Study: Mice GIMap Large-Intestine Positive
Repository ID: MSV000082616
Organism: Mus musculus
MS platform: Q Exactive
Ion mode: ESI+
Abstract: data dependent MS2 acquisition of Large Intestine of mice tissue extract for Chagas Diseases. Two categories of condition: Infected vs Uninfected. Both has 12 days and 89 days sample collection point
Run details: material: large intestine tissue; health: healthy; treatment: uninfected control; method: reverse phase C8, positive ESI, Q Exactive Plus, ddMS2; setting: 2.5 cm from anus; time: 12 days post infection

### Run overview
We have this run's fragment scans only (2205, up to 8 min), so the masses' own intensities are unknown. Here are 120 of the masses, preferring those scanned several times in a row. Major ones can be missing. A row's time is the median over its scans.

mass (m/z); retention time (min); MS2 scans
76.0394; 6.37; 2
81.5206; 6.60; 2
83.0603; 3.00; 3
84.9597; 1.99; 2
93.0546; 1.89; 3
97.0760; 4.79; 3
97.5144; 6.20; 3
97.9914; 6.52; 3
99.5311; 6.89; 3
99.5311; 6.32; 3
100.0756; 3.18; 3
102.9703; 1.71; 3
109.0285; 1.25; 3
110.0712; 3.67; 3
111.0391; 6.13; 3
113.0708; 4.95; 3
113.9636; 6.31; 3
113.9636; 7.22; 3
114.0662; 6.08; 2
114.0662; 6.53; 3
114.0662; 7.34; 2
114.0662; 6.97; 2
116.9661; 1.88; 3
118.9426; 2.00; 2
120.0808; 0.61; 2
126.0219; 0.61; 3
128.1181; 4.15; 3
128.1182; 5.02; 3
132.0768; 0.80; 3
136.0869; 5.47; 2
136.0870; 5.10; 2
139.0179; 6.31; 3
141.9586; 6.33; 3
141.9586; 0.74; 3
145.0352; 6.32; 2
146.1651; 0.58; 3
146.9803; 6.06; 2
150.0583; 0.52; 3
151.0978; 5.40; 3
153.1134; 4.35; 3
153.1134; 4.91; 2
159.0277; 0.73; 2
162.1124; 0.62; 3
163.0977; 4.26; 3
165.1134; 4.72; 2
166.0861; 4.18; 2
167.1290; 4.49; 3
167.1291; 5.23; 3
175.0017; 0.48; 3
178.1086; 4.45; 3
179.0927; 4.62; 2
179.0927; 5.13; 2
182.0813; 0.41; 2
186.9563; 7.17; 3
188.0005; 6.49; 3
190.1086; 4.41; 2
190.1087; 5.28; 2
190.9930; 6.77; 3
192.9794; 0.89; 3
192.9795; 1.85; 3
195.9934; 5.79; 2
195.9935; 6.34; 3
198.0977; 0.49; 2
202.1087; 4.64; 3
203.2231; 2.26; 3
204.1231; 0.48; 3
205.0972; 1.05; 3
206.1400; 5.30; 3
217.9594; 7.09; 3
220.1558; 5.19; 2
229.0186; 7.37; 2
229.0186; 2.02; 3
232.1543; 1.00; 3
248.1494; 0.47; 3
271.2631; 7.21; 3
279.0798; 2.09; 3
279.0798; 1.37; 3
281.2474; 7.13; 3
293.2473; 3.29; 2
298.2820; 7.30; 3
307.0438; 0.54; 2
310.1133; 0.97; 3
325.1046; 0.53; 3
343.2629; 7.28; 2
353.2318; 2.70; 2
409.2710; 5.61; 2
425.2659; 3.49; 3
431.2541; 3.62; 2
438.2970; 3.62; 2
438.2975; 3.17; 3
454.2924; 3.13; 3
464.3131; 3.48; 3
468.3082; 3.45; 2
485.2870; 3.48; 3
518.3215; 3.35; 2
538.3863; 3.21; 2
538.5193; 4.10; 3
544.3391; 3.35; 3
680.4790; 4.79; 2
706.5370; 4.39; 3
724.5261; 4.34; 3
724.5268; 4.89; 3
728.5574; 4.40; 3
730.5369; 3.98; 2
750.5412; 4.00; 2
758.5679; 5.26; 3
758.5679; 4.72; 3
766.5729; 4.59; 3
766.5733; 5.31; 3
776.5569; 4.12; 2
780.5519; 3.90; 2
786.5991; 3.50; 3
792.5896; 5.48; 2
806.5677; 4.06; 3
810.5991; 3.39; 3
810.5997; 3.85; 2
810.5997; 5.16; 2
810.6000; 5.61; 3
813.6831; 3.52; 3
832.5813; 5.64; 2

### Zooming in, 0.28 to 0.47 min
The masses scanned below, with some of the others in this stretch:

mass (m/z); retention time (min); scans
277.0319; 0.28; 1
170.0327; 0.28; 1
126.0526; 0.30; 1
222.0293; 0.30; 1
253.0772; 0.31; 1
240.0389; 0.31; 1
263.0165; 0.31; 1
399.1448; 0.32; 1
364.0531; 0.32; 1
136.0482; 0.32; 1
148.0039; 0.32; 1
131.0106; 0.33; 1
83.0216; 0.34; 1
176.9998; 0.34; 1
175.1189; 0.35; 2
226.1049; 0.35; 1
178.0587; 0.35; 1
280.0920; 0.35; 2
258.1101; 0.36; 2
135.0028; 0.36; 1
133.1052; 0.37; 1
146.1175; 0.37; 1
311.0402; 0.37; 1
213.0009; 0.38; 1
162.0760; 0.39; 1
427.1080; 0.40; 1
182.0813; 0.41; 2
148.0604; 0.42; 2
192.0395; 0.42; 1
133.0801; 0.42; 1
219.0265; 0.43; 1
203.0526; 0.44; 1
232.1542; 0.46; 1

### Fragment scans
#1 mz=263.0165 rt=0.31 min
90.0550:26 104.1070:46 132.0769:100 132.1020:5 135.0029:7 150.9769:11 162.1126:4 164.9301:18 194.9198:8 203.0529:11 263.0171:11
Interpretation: Unknown.

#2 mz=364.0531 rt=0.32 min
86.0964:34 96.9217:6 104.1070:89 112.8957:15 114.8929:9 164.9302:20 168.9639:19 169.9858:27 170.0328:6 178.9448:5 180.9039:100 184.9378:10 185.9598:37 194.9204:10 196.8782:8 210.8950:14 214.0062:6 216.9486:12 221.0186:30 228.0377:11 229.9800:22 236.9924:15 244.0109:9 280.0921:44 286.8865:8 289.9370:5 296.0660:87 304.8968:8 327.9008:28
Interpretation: Small ions: 104.1070 C5H14NO+, 86.0964 C5H12N+. Possible markers: 104.1070 (choline), 86.0964 (leucine or isoleucine immonium).

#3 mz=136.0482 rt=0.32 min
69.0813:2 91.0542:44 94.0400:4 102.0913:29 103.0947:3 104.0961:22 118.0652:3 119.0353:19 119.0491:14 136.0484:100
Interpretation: Composition C4H7N3NaO+; not identified further. This ion alone may not settle the call.

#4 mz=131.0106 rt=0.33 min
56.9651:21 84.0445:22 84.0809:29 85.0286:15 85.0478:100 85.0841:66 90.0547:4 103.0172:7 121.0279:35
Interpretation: Not annotated.

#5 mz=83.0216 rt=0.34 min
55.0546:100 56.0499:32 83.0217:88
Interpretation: Ion formula probably CH4N2NaO+. A better scan would help confirm this.

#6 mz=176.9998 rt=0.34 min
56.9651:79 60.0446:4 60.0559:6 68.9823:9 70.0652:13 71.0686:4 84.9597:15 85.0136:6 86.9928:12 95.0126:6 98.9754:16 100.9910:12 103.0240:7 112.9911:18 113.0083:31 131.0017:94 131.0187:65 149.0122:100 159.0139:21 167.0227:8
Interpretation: Not annotated.

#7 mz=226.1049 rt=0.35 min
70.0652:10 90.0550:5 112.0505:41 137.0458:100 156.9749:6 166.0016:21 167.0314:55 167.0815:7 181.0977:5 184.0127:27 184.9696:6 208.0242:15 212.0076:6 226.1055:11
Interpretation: Ion formula probably C9H17NNaO4+. A better scan would help confirm this.

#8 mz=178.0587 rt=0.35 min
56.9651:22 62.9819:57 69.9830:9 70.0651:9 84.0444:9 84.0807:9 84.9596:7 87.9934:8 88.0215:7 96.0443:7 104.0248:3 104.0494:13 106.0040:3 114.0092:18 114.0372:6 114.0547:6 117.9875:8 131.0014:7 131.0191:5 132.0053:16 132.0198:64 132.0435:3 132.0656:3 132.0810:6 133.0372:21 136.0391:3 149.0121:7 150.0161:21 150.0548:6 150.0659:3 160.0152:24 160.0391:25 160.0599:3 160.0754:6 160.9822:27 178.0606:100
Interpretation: Neutral losses: CH3NO to 133.0372. Small ions: 132.0656 C5H10NO3+, 114.0547 C5H8NO2+, 96.0443 C5H6NO+, 84.0444 C4H6NO+, 70.0651 C4H8N+.

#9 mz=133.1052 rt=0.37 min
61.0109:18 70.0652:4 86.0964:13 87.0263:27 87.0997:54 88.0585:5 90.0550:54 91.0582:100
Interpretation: Composition C6H14NO2+; not identified further. The selected precursor is its M+1 isotope peak.

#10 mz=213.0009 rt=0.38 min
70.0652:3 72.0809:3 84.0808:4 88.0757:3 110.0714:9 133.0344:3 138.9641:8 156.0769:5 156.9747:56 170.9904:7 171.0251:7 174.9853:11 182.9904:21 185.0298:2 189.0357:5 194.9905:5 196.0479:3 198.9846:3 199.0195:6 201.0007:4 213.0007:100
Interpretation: Candidate ion formulas, none certain: C6H6NaO7+ 0.14. Neutral losses: CH2O to 182.9904, C2H2O to 170.9904.

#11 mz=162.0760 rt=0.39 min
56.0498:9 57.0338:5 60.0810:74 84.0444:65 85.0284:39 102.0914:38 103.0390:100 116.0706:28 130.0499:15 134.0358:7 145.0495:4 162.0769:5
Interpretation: Tentatively Glutamic acid gamma methyl ester, COC(=O)CCC(N)C(=O)O (C6H11NO4, [M+H]+). Estimated probability 0.68.
Structure candidates for C6H11NO4 [M+H]+, most likely first:
Glutamic acid gamma methyl ester, COC(=O)CCC(N)C(=O)O, p=0.68
methyl glutamate, COC(=O)C(N)CCC(=O)O, p=0.03
not listed, p=0.29
Fragment ions:
162.0769 precursor
145.0495 C6H9O4+ (loss of NH3)
130.0499 C5H8NO3+ (loss of CH4O)
116.0706 C5H10NO2+ (loss of CH2O2)
103.0390 C4H7O3+ (loss of C2H5NO)
85.0284 C4H5O2+ (loss of C2H7NO2)
84.0444 C4H6NO+ (loss of C2H6O3)
60.0810 C3H10N+ (loss of C3H2O4)
57.0338 C3H5O+ (loss of C3H7NO3)
56.0498 C3H6N+ (loss of C3H6O4)

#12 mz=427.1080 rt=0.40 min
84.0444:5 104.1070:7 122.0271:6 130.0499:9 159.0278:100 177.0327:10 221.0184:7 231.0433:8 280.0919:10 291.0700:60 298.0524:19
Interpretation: Small ions: 130.0499 C5H8NO3+, 104.1070 C5H14NO+, 84.0444 C4H6NO+.

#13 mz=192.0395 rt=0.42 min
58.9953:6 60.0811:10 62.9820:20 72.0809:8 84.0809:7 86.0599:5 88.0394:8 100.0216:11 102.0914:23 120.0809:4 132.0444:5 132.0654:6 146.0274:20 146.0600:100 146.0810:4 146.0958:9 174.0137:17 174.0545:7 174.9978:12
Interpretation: Ion formula probably C4H12NNaO4P+. Some main peaks are unassigned, so the spectrum may be mixed.

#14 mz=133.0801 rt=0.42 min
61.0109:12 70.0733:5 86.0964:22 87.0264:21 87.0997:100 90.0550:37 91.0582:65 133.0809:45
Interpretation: Composition C4H10N3O2+; not identified further. The selected precursor is its M+1 isotope peak.

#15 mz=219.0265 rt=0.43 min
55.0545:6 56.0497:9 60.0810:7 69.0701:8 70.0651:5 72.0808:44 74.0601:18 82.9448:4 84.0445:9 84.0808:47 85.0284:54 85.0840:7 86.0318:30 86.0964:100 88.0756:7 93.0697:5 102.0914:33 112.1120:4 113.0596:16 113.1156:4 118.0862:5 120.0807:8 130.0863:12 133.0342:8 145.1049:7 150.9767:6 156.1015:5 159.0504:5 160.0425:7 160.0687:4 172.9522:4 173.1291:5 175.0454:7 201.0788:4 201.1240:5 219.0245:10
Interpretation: Small ions: 85.0284 C4H5O2+, 84.0445 C4H6NO+, 74.0601 C3H8NO+, 70.0651 C4H8N+, 56.0497 C3H6N+. Possible markers: 85.0284 (the acylcarnitine marker).

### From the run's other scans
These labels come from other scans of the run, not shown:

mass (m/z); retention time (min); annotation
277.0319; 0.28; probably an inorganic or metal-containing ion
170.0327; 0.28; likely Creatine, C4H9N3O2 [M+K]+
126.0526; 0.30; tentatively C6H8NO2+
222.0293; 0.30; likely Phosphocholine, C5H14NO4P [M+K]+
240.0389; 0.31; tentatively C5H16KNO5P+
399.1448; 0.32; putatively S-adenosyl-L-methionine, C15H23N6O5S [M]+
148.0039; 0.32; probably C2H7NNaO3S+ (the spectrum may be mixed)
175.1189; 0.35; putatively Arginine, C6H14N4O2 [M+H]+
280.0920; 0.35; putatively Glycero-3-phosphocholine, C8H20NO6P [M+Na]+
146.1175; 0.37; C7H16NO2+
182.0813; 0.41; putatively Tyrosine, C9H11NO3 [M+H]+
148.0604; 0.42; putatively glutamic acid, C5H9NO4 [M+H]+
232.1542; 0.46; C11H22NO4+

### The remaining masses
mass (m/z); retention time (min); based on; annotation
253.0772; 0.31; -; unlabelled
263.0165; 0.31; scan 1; unlabelled
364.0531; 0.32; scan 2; unlabelled
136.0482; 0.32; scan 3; probably C4H7N3NaO+
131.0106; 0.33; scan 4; unlabelled
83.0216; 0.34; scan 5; tentatively CH4N2NaO+
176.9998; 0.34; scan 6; unlabelled
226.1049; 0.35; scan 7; tentatively C9H17NNaO4+
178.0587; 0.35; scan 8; unlabelled
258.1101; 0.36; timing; probably [M+H]+ of the molecule that gives 280.0920 (putatively Glycero-3-phosphocholine)
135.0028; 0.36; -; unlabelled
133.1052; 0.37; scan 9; perhaps an isotope peak of C6H14NO2+
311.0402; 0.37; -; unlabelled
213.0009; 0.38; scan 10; unlabelled
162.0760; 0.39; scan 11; tentatively Glutamic acid gamma methyl ester, C6H11NO4 [M+H]+
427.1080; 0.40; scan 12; unlabelled
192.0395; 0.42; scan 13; tentatively C4H12NNaO4P+ (the spectrum may be mixed)
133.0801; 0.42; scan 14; perhaps an isotope peak of C4H10N3O2+
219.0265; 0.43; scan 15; unlabelled
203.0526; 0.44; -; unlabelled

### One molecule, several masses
- At 0.35 min, 2 masses probably come from one molecule, putatively Glycero-3-phosphocholine (C8H20NO6P): 280.0920 [M+Na]+ and 258.1101 [M+H]+.